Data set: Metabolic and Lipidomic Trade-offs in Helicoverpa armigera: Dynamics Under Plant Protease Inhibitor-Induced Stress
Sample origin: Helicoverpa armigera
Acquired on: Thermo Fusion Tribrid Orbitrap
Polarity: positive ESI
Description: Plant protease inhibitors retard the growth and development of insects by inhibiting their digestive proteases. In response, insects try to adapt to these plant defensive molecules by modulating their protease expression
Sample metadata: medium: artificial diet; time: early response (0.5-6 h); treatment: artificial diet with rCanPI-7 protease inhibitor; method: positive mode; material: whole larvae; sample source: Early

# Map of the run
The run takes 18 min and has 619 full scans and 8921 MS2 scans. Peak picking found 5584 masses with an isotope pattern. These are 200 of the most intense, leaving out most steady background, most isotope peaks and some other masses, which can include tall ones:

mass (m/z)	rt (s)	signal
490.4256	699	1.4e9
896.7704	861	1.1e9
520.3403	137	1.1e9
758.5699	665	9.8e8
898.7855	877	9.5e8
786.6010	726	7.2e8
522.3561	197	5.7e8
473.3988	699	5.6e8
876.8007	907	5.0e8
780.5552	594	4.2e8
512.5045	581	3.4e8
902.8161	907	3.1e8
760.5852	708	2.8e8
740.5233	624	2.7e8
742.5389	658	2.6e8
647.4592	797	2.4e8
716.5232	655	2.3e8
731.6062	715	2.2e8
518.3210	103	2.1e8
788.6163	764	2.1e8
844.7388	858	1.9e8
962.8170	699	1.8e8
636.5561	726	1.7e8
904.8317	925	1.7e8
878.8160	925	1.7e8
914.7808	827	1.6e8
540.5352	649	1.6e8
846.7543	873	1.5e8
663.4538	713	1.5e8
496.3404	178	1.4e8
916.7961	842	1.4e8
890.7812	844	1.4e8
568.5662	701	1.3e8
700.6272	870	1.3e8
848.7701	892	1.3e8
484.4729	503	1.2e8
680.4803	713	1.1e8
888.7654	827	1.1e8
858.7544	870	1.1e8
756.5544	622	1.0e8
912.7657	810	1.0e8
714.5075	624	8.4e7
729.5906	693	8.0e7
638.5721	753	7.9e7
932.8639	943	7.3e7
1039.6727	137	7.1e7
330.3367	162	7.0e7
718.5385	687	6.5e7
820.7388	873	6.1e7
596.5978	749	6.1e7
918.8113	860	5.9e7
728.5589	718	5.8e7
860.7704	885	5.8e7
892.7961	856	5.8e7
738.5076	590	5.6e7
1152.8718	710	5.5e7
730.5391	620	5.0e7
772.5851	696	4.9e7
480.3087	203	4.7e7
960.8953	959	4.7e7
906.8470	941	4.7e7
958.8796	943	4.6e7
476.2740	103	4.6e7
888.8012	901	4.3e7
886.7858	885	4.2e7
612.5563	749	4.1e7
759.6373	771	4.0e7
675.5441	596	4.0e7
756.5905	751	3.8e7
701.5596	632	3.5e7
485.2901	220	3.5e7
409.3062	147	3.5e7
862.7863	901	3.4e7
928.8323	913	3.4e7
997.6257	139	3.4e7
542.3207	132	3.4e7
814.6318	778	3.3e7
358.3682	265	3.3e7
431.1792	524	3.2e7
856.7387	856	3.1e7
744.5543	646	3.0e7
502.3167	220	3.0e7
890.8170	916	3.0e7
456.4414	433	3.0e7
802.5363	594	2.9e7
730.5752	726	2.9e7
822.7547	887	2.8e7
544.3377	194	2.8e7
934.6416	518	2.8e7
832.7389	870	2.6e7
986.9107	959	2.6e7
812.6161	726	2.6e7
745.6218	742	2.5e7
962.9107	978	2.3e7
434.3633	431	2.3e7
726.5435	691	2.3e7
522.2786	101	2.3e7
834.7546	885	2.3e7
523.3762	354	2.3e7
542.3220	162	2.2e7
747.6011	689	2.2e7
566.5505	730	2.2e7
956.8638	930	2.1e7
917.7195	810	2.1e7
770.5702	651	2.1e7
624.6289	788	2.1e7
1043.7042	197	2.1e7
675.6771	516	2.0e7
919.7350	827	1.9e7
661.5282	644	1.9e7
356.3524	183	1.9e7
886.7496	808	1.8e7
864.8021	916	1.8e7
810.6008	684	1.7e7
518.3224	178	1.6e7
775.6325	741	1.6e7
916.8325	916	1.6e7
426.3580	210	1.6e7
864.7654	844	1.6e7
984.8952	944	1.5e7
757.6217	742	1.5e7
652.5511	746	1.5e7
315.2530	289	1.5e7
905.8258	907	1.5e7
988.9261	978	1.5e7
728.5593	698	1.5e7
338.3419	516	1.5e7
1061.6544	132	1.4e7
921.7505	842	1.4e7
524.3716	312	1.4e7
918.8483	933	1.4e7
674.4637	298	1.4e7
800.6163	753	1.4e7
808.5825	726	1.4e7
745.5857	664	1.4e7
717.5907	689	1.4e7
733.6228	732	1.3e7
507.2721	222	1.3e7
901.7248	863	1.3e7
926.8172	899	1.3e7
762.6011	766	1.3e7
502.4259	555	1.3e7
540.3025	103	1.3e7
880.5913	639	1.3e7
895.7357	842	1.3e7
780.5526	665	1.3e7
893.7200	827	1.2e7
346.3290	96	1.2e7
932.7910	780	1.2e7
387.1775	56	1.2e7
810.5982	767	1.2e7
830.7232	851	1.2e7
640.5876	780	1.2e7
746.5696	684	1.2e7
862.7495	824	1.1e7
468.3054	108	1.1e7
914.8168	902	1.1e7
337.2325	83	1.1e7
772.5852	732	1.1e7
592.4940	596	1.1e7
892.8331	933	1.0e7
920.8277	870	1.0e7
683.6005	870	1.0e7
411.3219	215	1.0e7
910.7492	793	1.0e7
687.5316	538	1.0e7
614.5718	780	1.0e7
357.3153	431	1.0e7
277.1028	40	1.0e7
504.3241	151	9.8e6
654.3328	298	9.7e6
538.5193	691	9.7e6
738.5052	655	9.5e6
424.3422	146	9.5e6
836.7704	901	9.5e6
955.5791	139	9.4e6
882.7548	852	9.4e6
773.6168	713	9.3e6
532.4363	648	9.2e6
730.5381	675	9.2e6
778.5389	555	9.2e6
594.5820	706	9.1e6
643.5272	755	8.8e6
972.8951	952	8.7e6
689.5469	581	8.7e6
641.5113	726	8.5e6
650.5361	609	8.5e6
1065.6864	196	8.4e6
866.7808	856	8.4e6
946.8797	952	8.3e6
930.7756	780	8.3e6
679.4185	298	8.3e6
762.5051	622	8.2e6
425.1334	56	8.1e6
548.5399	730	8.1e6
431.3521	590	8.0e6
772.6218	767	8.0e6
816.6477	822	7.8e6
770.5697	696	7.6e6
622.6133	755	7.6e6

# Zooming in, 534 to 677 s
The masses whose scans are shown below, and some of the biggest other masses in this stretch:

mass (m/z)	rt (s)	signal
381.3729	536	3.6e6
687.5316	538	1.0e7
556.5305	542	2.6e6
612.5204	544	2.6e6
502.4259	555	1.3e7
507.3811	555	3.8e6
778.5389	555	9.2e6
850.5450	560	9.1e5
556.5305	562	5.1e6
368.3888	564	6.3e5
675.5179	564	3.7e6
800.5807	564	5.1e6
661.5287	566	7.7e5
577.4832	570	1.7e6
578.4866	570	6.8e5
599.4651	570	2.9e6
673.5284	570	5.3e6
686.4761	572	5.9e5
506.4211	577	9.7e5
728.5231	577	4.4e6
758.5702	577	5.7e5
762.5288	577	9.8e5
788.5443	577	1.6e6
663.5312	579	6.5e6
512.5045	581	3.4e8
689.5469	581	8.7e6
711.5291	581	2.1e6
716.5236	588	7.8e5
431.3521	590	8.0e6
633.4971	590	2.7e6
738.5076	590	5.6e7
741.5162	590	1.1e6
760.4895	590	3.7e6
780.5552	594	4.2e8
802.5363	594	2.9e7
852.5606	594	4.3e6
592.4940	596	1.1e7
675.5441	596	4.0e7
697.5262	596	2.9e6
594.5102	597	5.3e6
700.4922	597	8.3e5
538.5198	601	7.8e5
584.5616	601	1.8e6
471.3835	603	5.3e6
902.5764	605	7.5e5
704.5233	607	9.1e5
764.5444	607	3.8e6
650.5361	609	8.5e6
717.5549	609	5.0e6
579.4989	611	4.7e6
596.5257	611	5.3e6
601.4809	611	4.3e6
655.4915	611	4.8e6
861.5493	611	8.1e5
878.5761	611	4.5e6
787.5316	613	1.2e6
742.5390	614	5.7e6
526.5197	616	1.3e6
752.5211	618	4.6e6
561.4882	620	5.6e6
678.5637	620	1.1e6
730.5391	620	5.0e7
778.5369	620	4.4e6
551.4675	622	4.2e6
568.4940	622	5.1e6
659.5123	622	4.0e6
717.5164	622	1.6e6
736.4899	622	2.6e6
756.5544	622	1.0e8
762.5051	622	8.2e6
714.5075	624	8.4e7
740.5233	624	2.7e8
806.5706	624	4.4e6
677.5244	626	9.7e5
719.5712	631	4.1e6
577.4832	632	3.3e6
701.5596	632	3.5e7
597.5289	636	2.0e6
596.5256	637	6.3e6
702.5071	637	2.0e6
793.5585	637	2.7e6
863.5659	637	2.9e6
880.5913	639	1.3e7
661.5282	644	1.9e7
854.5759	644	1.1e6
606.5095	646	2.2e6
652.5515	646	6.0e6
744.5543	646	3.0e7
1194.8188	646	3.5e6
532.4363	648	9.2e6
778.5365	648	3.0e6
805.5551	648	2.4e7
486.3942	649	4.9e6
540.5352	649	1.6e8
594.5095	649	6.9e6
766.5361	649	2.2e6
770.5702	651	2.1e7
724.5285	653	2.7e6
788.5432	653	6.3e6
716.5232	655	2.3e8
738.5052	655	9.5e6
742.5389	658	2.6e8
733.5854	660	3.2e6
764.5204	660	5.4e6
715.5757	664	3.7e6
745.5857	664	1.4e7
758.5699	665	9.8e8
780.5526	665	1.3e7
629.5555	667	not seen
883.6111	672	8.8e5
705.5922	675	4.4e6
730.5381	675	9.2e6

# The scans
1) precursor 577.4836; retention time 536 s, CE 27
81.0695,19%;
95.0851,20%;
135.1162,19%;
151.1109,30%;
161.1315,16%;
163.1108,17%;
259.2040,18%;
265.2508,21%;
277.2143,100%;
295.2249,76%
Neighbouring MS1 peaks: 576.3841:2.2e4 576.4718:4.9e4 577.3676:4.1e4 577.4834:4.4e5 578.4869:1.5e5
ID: Ion formula probably C36H65O5+.
Annotated peaks:
- 295.2249 = C18H31O3+
- 277.2143 = C18H29O2+
- 265.2508 = C18H33O+
- 259.2040 = C18H27O+
- 163.1108 = C11H15O+
- 161.1315 = C12H17+
- 151.1109 = C10H15O+
- 135.1162 = C10H15+
- 95.0851 = C7H11+
- 81.0695 = C6H9+

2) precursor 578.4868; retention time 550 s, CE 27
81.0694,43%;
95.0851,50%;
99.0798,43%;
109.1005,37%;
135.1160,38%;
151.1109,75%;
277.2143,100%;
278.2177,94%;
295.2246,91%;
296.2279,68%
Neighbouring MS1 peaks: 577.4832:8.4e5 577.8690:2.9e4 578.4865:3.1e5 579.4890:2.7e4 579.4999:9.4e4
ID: Ion formula probably C36H65O5+. What was isolated is the M+1 isotope of that ion.

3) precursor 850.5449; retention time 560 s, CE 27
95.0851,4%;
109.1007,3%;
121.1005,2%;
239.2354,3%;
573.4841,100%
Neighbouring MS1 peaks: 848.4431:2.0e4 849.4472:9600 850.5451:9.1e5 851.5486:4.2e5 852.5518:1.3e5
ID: phosphatidylinositol; PI 34:3; C43H77O13P; [M+NH4]+.
Annotated peaks:
- 573.4841 = C37H65O4+

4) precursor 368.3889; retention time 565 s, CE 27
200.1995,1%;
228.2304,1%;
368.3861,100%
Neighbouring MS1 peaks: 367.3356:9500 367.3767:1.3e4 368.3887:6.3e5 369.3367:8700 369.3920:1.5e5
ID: C24H50NO+; most likely C24H49NO as [M+H]+. No structure assigned.
Annotated peaks:
- 368.3861 = C24H50NO+ (precursor)
- 228.2304 = C14H30NO+
- 200.1995 = C12H26NO+

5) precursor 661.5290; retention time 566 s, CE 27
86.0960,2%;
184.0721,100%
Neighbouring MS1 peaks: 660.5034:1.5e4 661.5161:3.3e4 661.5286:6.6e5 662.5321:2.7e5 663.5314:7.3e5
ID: [M+H]+ of SM 31:1;O2, C36H73N2O6P.
Annotated peaks:
- 184.0721 = C5H15NO4P+

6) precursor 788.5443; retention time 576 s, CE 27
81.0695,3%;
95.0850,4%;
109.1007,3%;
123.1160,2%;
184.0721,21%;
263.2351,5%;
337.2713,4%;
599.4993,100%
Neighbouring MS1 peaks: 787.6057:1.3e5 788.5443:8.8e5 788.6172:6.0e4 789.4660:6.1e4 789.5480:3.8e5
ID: Composition C42H79NO10P+; not identified further.
Annotated peaks:
- 599.4993 = C39H67O4+
- 337.2713 = C21H37O3+
- 263.2351 = C18H31O+
- 184.0721 = C5H15NO4P+
- 95.0850 = C7H11+

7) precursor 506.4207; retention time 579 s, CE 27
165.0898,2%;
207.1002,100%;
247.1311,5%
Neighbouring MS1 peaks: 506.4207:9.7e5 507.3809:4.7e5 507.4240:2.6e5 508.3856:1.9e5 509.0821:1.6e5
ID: C31H56NO4+; most likely C31H52O4 as [M+NH4]+. No structure assigned. Likely class: Prenol lipids.
Ranked candidates for C31H52O4 [M+NH4]+:
- CC(=O)Oc1c(C)c(C)c2c(c1C)CCC(C)(CC(O)CC(C)CCCC(C)CCCC(C)C)O2 (in silico) (0.16)
- other (0.84)
Annotated peaks:
- 247.1311 = C15H19O3+
- 207.1002 = C12H15O3+

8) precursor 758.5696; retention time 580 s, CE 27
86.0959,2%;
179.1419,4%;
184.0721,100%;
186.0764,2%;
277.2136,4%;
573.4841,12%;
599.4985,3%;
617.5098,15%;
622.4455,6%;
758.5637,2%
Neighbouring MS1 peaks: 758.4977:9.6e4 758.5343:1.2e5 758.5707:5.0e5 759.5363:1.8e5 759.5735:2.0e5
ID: Lipid: PC 34:2 (C42H80NO8P, [M+H]+).
Annotated peaks:
- 758.5637 = C42H81NO8P+ (precursor)
- 617.5098 = C39H69O5+
- 573.4841 = C37H65O4+
- 184.0721 = C5H15NO4P+

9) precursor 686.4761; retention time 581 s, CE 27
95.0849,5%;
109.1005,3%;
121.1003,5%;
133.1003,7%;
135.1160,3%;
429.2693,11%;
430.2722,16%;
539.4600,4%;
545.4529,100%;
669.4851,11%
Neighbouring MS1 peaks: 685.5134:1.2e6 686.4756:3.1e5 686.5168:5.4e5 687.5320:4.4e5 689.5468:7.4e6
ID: Composition C37H69NO8P+; not identified further. Likely class: Glycerophospholipids.
Annotated peaks:
- 545.4529 = C35H61O4+
- 133.1003 = C10H13+
- 121.1003 = C9H13+
- 95.0849 = C7H11+

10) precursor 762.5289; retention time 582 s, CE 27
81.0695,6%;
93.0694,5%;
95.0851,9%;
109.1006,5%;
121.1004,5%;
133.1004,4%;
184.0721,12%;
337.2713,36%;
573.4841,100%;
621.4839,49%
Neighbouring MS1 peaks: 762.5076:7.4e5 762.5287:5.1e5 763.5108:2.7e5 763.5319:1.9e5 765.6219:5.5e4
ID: Composition C40H77NO10P+; not identified further. Likely class: Glycerophospholipids.
Annotated peaks:
- 573.4841 = C37H65O4+
- 337.2713 = C21H37O3+
- 184.0721 = C5H15NO4P+
- 133.1004 = C10H13+
- 121.1004 = C9H13+
- 109.1006 = C8H13+
- 95.0851 = C7H11+
- 93.0694 = C7H9+
- 81.0695 = C6H9+

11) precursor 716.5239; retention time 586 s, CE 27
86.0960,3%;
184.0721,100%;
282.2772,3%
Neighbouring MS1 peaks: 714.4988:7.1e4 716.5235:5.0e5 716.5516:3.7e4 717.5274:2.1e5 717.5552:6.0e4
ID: Composition C39H75NO8P+; not identified further.
Annotated peaks:
- 184.0721 = C5H15NO4P+

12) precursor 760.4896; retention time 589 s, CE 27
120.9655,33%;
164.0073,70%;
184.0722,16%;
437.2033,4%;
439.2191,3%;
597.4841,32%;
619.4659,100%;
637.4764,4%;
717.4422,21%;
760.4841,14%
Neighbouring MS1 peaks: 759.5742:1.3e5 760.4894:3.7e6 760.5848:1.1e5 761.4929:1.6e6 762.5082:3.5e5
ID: Elutes with scan 11, and together they fit one molecule, C39H74NO8P, as [M+H]+ there and [M+2Na-H]+ here. Going by this scan only: Composition C41H72NNaO8P+; not identified further. Likely class: Glycerophospholipids.
Annotated peaks:
- 760.4841 = C41H72NNaO8P+ (precursor)
- 717.4422 = C39H67NaO8P+ (C2H5N lost)
- 619.4659 = C39H64NaO4+
- 437.2033 = C21H35NaO6P+
- 164.0073 = C2H8NNaO4P+

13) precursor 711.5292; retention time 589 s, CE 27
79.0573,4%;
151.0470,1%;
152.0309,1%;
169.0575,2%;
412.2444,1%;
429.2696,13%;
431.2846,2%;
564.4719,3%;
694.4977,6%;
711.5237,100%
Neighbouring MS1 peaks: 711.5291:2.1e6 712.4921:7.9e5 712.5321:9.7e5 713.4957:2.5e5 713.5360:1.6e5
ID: C41H72N2NaO6+; most likely C41H72N2O6 as [M+Na]+. No structure assigned.
Ranked candidates for C41H72N2O6 [M+Na]+:
- CCCCCC=CCC=CC(CCCCCCC(=O)NC(CCC(N)=O)C(=O)O)OC(=O)CCCCCCCC=CCCCCCCCC (in silico) (0.18)
- CCCCCCCCC=CCCCCCCCC(=O)OC(C)CCCC=CCC=CCCCCCCCC(=O)NC(CCC(N)=O)C(=O)O (in silico) (0.04)
- other (0.78)
Annotated peaks:
- 711.5237 = C41H72N2NaO6+ (precursor)
- 694.4977 = C41H69NNaO6+ (NH3 lost)
- 564.4719 = C36H63NNaO2+
- 431.2846 = C23H40N2NaO4+
- 429.2696 = C23H38N2NaO4+
- 412.2444 = C23H35NNaO4+
- 169.0575 = C5H10N2NaO3+
- 152.0309 = C5H7NNaO3+
- 151.0470 = C5H8N2NaO2+

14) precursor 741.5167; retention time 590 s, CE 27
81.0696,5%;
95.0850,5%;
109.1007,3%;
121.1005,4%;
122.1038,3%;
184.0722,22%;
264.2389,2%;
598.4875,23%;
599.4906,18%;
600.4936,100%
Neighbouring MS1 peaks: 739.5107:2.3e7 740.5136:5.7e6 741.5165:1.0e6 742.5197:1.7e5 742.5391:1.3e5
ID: Ion C40H74N2O8P+; neutral C40H73N2O8P, RDBE 6; structure open.
Annotated peaks:
- 600.4936 = C38H66NO4+
- 184.0722 = C5H15NO4P+
- 95.0850 = C7H11+
- 81.0696 = C6H9+

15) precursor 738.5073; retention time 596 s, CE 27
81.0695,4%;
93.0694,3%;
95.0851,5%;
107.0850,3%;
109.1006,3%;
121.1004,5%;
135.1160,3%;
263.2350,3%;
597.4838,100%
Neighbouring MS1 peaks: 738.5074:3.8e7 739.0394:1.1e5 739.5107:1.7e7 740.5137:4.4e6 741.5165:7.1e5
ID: Comes out with scan 11, and the two masses fit one molecule, C39H74NO8P, as [M+H]+ there and [M+Na]+ here. Without that clue: Lipid: PE 36:5 (C41H72NO8P, [M+H]+).
Annotated peaks:
- 597.4838 = C39H65O4+
- 121.1004 = C9H13+
- 95.0851 = C7H11+
- 81.0695 = C6H9+

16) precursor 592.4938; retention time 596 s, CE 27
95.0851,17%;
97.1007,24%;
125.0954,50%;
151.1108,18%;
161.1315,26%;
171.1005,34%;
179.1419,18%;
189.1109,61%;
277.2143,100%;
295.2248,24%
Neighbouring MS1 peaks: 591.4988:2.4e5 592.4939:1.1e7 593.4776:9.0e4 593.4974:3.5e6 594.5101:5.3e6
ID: Ion formula probably C36H66NO5+.
Annotated peaks:
- 295.2248 = C18H31O3+
- 277.2143 = C18H29O2+
- 189.1109 = C9H17O4+
- 179.1419 = C12H19O+
- 171.1005 = C9H15O3+
- 161.1315 = C12H17+
- 151.1108 = C10H15O+
- 125.0954 = C8H13O+
- 97.1007 = C7H13+
- 95.0851 = C7H11+

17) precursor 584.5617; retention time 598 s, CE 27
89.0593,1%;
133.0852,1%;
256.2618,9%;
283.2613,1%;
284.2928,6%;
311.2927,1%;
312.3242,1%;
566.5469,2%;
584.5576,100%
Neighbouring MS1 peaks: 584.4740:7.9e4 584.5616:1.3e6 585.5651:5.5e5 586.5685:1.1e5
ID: Composition C36H74NO4+; not identified further.
Annotated peaks:
- 584.5576 = C36H74NO4+ (precursor)
- 566.5469 = C36H72NO3+ (H2O lost)
- 312.3242 = C20H42NO+
- 311.2927 = C20H39O2+
- 284.2928 = C18H38NO+
- 283.2613 = C18H35O2+
- 256.2618 = C16H34NO+

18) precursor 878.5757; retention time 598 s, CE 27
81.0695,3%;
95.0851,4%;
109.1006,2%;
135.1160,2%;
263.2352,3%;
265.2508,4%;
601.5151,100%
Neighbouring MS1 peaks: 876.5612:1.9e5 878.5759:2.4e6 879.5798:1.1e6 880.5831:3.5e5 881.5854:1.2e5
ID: Level 3: PI 36:3 | C45H81O13P | [M+NH4]+.
Annotated peaks:
- 601.5151 = C39H69O4+

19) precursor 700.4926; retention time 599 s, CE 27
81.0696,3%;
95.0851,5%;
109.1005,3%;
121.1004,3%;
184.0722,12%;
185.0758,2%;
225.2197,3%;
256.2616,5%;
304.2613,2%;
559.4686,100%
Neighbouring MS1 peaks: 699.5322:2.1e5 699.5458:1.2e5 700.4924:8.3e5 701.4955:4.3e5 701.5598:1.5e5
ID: Composition C38H71NO8P+; not identified further. Likely class: Glycerophospholipids.
Annotated peaks:
- 559.4686 = C36H63O4+
- 256.2616 = C16H34NO+
- 184.0722 = C5H15NO4P+
- 95.0851 = C7H11+

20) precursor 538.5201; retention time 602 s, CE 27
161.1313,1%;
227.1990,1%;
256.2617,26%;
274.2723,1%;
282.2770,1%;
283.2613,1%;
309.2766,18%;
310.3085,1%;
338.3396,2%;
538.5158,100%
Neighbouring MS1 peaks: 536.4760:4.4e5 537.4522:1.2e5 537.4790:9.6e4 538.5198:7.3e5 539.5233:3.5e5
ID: Composition C34H68NO3+; not identified further.
Ranked candidates for C34H67NO3 [M+H]+:
- CCCCCCCCC=CCCCCCCCC(=O)OCCN(CCO)CCCCCCCCCCCC (in silico) (0.13)
- other (0.87)
Annotated peaks:
- 538.5158 = C34H68NO3+ (precursor)
- 338.3396 = C22H44NO+
- 309.2766 = C20H37O2+
- 256.2617 = C16H34NO+
- 227.1990 = C14H27O2+

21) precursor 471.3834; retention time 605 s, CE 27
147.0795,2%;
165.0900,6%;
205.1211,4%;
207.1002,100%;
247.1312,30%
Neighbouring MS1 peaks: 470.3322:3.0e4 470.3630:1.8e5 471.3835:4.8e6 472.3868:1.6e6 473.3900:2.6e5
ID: Composition C31H51O3+; not identified further. Likely class: Prenol lipids.
Annotated peaks:
- 247.1312 = C15H19O3+
- 207.1002 = C12H15O3+
- 165.0900 = C10H13O2+

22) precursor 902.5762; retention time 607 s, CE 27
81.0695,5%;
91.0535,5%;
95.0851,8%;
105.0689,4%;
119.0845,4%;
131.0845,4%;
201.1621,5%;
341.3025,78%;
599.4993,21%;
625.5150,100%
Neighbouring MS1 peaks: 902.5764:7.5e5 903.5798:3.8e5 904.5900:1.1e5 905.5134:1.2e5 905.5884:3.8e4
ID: Level 3: PI 38:5 | C47H81O13P | [M+NH4]+. Only the total of carbons and double bonds is known.
Annotated peaks:
- 599.4993 = C39H67O4+
- 341.3025 = C21H41O3+
- 201.1621 = C15H21+
- 119.0845 = C9H11+
- 95.0851 = C7H11+
- 91.0535 = C7H7+
- 81.0695 = C6H9+

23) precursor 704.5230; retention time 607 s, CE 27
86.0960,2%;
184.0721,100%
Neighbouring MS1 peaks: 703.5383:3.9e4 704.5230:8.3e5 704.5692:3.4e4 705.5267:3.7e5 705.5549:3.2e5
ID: C38H75NO8P+; most likely C38H74NO8P as [M+H]+. No structure assigned. Likely class: Glycerophospholipids.
Annotated peaks:
- 184.0721 = C5H15NO4P+

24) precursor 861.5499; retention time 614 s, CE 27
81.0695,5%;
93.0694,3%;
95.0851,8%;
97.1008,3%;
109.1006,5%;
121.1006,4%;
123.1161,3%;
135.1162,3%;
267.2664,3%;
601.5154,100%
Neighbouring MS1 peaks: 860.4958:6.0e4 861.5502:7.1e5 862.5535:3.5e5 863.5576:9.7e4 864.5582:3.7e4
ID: This mass peaks at the same time as that of scan 18, and the two masses fit one molecule, C45H81O13P, as [M+NH4]+ there and [M+H]+ here. The ion is then C45H82O13P+.
Annotated peaks:
- 601.5154 = C39H69O4+
- 109.1006 = C8H13+
- 95.0851 = C7H11+
- 81.0695 = C6H9+

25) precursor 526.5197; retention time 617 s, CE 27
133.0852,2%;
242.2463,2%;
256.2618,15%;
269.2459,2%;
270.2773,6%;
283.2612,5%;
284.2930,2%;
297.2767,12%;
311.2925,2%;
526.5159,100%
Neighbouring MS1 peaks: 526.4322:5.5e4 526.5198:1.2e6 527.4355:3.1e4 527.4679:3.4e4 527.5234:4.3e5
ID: Ion formula probably C33H68NO3+.
Annotated peaks:
- 526.5159 = C33H68NO3+ (precursor)
- 311.2925 = C20H39O2+
- 297.2767 = C19H37O2+
- 284.2930 = C18H38NO+
- 283.2612 = C18H35O2+
- 270.2773 = C17H36NO+
- 269.2459 = C17H33O2+
- 256.2618 = C16H34NO+
- 242.2463 = C15H32NO+

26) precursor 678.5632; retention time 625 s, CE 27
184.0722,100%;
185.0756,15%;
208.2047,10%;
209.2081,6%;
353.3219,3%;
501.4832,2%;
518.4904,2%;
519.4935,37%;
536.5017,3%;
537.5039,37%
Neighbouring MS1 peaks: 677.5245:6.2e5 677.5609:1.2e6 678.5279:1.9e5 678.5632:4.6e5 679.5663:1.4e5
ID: Probably SM 32:0;O2, C37H77N2O6P, as [M+H]+. What was isolated is the M+1 isotope of that ion.

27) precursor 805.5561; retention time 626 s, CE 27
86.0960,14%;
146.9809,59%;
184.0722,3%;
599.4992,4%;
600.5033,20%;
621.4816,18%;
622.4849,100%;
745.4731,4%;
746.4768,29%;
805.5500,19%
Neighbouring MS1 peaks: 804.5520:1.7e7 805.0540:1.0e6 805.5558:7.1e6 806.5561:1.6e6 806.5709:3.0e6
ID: Probably PC 36:4, C44H80NO8P, as [M+Na]+. What was isolated is the M+1 isotope of that ion.

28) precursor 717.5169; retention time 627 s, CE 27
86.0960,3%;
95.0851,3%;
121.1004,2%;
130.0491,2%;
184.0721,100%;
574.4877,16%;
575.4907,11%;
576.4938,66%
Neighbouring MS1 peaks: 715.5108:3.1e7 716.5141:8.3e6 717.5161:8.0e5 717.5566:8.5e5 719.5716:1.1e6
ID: Mass differences fit C2H8NO4P to 576.4938. Formula candidates: C38H74N2O8P+, score 0.45. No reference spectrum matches. The spectrum may be mixed.

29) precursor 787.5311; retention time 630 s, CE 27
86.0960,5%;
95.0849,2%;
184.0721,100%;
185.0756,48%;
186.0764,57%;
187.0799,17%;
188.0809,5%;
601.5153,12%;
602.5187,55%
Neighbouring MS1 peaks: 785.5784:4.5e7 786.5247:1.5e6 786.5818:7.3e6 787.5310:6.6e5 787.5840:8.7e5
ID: Composition C42H77NO10P+; not identified further. What was isolated is the M+1 isotope of that ion. The spectrum may be mixed.

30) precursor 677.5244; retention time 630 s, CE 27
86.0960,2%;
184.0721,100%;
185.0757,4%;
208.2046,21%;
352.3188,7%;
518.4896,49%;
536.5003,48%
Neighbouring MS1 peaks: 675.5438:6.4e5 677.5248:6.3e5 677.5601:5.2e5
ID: Ion formula probably C36H74N2O7P+. Another ion of the same compound would help confirm this.
Annotated peaks:
- 536.5003 = C34H66NO3+
- 518.4896 = C34H64NO2+
- 352.3188 = C22H42NO2+
- 208.2046 = C14H26N+
- 184.0721 = C5H15NO4P+

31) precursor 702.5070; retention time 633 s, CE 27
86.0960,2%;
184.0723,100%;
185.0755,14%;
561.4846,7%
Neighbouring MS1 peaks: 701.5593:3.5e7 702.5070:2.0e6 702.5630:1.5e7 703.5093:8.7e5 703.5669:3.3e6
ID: Composition C38H73NO8P+; not identified further. Likely class: Glycerophospholipids.
Annotated peaks:
- 561.4846 = C36H65O4+
- 184.0723 = C5H15NO4P+

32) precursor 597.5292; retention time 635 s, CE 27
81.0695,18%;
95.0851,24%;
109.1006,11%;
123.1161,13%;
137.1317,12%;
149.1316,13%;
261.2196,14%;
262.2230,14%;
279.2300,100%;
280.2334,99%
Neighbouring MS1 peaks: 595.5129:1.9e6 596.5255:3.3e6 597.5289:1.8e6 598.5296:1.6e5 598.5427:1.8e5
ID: C36H70NO5+; most likely C36H66O5 as [M+NH4]+. No structure assigned. Likely class: Fatty Acyls. What was isolated is the M+1 isotope of that ion.

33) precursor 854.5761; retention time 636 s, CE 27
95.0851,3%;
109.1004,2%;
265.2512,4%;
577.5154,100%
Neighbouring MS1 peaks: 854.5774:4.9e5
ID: Fragments are those of a phosphatidylinositol. Mass fits PI 34:1, C43H81O13P, as [M+NH4]+.
Annotated peaks:
- 577.5154 = C37H69O4+

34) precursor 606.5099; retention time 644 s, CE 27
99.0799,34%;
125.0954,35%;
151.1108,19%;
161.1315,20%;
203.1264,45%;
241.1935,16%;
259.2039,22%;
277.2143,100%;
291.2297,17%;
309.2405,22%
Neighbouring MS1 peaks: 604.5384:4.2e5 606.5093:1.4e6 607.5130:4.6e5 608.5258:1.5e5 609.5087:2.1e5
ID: C37H68NO5+; most likely C37H64O5 as [M+NH4]+. No structure assigned.
Annotated peaks:
- 309.2405 = C19H33O3+
- 291.2297 = C19H31O2+
- 277.2143 = C18H29O2+
- 259.2039 = C18H27O+
- 241.1935 = C18H25+
- 203.1264 = C10H19O4+
- 161.1315 = C12H17+
- 151.1108 = C10H15O+
- 125.0954 = C8H13O+
- 99.0799 = C6H11O+

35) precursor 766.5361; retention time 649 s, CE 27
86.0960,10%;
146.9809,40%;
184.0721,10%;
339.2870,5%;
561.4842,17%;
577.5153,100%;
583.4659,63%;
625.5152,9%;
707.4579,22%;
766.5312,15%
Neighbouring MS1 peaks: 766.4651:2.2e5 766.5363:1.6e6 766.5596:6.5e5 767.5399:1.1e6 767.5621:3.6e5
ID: Composition C41H78NNaO8P+; not identified further. Likely class: Glycerophospholipids.
Annotated peaks:
- 766.5312 = C41H78NNaO8P+ (precursor)
- 707.4579 = C38H69NaO8P+ (C3H9N lost)
- 339.2870 = C21H39O3+
- 146.9809 = C2H5NaO4P+
- 86.0960 = C5H12N+

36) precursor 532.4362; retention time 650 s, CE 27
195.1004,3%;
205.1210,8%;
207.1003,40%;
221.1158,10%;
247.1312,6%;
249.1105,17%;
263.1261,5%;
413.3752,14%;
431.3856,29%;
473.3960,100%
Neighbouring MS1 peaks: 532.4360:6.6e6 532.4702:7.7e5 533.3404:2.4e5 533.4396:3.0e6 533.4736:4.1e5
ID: Composition C33H58NO4+; not identified further. Likely class: Prenol lipids.
Annotated peaks:
- 473.3960 = C31H53O3+ (C2H5NO lost)
- 431.3856 = C29H51O2+
- 413.3752 = C29H49O+
- 263.1261 = C15H19O4+
- 249.1105 = C14H17O4+
- 247.1312 = C15H19O3+
- 221.1158 = C13H17O3+
- 207.1003 = C12H15O3+
- 205.1210 = C13H17O2+

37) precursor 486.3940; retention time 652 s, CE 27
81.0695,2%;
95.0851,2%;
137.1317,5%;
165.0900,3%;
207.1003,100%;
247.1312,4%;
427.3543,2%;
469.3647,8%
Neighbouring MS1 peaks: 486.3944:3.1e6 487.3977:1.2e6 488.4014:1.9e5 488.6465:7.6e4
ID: Composition C31H52NO3+; not identified further.
Annotated peaks:
- 469.3647 = C31H49O3+ (NH3 lost)
- 247.1312 = C15H19O3+
- 207.1003 = C12H15O3+
- 137.1317 = C10H17+

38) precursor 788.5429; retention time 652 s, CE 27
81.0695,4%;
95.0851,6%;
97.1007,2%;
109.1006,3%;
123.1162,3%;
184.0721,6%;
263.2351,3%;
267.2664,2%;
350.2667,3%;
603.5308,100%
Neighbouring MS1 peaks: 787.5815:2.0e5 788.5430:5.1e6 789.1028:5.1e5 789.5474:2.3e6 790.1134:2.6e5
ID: [M+H]+ of PS 36:2, C42H78NO10P (rule-based lipid annotation).
Annotated peaks:
- 603.5308 = C39H71O4+
- 95.0851 = C7H11+
- 81.0695 = C6H9+

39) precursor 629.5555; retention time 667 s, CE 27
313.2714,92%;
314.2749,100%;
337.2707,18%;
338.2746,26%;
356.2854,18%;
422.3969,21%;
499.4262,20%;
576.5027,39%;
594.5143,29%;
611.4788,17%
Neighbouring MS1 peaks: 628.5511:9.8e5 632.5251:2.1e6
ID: Composition C37H74NO6+; not identified further. What was isolated is the M+1 isotope of that ion.

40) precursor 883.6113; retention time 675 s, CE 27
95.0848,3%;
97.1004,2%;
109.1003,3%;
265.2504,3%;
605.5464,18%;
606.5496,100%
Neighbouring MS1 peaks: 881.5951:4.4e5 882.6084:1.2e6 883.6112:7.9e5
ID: Composition C45H89NO13P+; not identified further. What was isolated is the M+1 isotope of that ion.

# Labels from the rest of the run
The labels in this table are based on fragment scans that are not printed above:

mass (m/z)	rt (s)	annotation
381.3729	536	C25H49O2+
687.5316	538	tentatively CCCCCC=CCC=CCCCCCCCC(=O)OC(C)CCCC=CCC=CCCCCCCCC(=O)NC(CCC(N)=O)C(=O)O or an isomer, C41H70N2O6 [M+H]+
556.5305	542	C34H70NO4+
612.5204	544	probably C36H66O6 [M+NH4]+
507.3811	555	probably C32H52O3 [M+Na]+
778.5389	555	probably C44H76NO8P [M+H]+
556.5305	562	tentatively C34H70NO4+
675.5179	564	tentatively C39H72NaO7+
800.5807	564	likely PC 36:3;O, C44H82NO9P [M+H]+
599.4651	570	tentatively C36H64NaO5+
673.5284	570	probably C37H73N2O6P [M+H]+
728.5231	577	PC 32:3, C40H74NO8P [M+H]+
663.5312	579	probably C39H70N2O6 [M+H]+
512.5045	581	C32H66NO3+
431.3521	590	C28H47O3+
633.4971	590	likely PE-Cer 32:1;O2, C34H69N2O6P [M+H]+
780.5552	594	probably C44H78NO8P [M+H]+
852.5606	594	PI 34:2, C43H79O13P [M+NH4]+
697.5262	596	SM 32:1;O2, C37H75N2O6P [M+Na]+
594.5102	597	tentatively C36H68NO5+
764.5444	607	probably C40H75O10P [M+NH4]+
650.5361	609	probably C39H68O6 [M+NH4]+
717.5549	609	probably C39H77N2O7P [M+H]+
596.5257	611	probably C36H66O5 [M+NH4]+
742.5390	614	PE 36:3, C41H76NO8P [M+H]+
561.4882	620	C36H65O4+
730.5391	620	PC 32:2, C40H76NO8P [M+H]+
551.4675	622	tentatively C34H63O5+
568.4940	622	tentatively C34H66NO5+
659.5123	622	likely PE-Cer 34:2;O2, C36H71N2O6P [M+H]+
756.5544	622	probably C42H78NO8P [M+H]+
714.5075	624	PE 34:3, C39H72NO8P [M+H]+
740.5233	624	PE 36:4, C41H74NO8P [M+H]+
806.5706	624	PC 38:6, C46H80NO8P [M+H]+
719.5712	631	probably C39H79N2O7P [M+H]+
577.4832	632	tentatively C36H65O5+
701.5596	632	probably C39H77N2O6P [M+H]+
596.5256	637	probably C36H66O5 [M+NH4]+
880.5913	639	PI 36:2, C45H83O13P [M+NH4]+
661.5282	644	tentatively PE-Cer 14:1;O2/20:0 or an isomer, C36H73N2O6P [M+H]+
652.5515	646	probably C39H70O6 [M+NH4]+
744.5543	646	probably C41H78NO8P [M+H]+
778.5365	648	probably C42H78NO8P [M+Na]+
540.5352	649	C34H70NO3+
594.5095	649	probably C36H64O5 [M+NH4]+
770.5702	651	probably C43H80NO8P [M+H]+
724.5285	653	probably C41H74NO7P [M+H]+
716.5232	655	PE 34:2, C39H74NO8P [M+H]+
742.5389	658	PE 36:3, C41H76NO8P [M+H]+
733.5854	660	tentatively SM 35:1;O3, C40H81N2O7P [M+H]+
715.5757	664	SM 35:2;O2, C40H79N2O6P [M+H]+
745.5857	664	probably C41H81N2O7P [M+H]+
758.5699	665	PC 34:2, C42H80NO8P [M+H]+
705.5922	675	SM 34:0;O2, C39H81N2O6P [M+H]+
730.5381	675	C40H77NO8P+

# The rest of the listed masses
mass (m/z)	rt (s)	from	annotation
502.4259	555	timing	probably [M+NH4]+ of the molecule that gives 507.3811 (C32H52O3)
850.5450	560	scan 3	PI 34:3, C43H77O13P [M+NH4]+
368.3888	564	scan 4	probably C24H49NO [M+H]+
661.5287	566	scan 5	SM 31:1;O2, C36H73N2O6P [M+H]+
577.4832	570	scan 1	tentatively C36H65O5+
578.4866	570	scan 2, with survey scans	probably an isotope peak of 577.4832
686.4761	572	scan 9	C37H69NO8P+
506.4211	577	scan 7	probably C31H52O4 [M+NH4]+
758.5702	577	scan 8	PC 34:2, C42H80NO8P [M+H]+
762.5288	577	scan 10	C40H77NO10P+
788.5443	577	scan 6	C42H79NO10P+
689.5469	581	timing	probably [M+H]+ of the molecule that gives 711.5291 (C41H72N2O6)
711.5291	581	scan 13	probably C41H72N2O6 [M+Na]+
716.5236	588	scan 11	C39H75NO8P+
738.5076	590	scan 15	PE 36:5, C41H72NO8P [M+H]+
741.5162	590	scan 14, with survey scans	probably an isotope peak of 738.5076, and not the ion that its scan alone suggests
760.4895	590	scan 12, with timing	probably [M+Na]+ of the molecule that gives 738.5076 (PE 36:5)
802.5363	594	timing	probably [M+Na]+ of the molecule that gives 780.5552 (C44H78NO8P)
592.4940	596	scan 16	tentatively C36H66NO5+
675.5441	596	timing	probably [M+H]+ of the molecule that gives 697.5262 (SM 32:1;O2)
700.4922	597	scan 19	C38H71NO8P+
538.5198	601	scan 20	C34H68NO3+
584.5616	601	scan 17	C36H74NO4+
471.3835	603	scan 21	C31H51O3+
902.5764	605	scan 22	PI 38:5, C47H81O13P [M+NH4]+
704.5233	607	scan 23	probably C38H74NO8P [M+H]+
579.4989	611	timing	probably [M+H]+ of the molecule that gives 596.5257 (C36H66O5)
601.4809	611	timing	probably [M+Na]+ of the molecule that gives 596.5257 (C36H66O5)
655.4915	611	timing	probably [M+Na]+ of the molecule that gives 650.5361 (C39H68O6)
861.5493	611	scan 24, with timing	probably [M+H]+ of the molecule that gives 878.5761 (PI 36:3)
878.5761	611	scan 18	PI 36:3, C45H81O13P [M+NH4]+
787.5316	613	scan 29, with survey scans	probably an isotope peak of 786.5278
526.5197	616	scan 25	tentatively C33H68NO3+
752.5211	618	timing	probably [M+Na]+ of the molecule that gives 730.5391 (PC 32:2)
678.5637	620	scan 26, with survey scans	probably an isotope peak of 677.5608
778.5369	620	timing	probably [M+Na]+ of the molecule that gives 756.5544 (C42H78NO8P)
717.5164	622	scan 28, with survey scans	probably an isotope peak of 714.5075
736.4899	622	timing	probably [M+Na]+ of the molecule that gives 714.5075 (PE 34:3)
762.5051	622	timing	probably [M+Na]+ of the molecule that gives 740.5233 (PE 36:4)
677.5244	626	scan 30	tentatively C36H74N2O7P+
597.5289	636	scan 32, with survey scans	probably an isotope peak of 596.5256
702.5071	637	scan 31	C38H73NO8P+
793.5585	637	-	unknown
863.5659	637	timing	probably [M+H]+ of the molecule that gives 880.5913 (PI 36:2)
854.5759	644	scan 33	PI 34:1, C43H81O13P [M+NH4]+
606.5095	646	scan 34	probably C37H64O5 [M+NH4]+
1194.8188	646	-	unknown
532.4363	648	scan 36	C33H58NO4+
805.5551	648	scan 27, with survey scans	probably an isotope peak of 804.5516
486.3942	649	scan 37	C31H52NO3+
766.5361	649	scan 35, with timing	probably [M+Na]+ of the molecule that gives 744.5543 (C41H78NO8P)
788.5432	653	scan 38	PS 36:2, C42H78NO10P [M+H]+
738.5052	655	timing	probably [M+Na]+ of the molecule that gives 716.5232 (PE 34:2)
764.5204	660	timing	probably [M+Na]+ of the molecule that gives 742.5389 (PE 36:3)
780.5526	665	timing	probably [M+Na]+ of the molecule that gives 758.5699 (PC 34:2)
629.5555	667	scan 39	perhaps an isotope peak of C37H74NO6+ (not in the survey scan, so doubtful)
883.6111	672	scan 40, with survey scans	probably an isotope peak of 882.6080

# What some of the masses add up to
- At 555 s, 2 masses probably come from one molecule, C32H52O3: 507.3811 [M+Na]+ and 502.4259 [M+NH4]+.
- At 581 s, 2 masses probably come from one molecule, C41H72N2O6: 711.5291 [M+Na]+ and 689.5469 [M+H]+.
- At 590 s, 2 masses probably come from one molecule, PE 36:5 (C41H72NO8P): 738.5076 [M+H]+ and 760.4895 [M+Na]+.
- At 594 s, 2 masses probably come from one molecule, C44H78NO8P: 780.5552 [M+H]+ and 802.5363 [M+Na]+.
- At 596 s, 2 masses probably come from one molecule, SM 32:1;O2 (C37H75N2O6P): 697.5262 [M+Na]+ and 675.5441 [M+H]+.
- At 609 s, 2 masses probably come from one molecule, C39H68O6: 650.5361 [M+NH4]+ and 655.4915 [M+Na]+.
- At 611 s, 2 masses probably come from one molecule, PI 36:3 (C45H81O13P): 878.5761 [M+NH4]+ and 861.5493 [M+H]+.
- At 611 s, 3 masses probably come from one molecule, C36H66O5: 596.5257 [M+NH4]+, 579.4989 [M+H]+ and 601.4809 [M+Na]+.
- At 620 s, 2 masses probably come from one molecule, PC 32:2 (C40H76NO8P): 730.5391 [M+H]+ and 752.5211 [M+Na]+.
- At 622 s, 2 masses probably come from one molecule, C42H78NO8P: 756.5544 [M+H]+ and 778.5369 [M+Na]+.
- At 624 s, 2 masses probably come from one molecule, PE 36:4 (C41H74NO8P): 740.5233 [M+H]+ and 762.5051 [M+Na]+.
- At 624 s, 2 masses probably come from one molecule, PE 34:3 (C39H72NO8P): 714.5075 [M+H]+ and 736.4899 [M+Na]+.
- At 639 s, 2 masses probably come from one molecule, PI 36:2 (C45H83O13P): 880.5913 [M+NH4]+ and 863.5659 [M+H]+.
- At 646 s, 2 masses probably come from one molecule, C41H78NO8P: 744.5543 [M+H]+ and 766.5361 [M+Na]+.
- At 655 s, 2 masses probably come from one molecule, PE 34:2 (C39H74NO8P): 716.5232 [M+H]+ and 738.5052 [M+Na]+.
- At 658 s, 2 masses probably come from one molecule, PE 36:3 (C41H76NO8P): 742.5389 [M+H]+ and 764.5204 [M+Na]+.
- At 665 s, 2 masses probably come from one molecule, PC 34:2 (C42H80NO8P): 758.5699 [M+H]+ and 780.5526 [M+Na]+.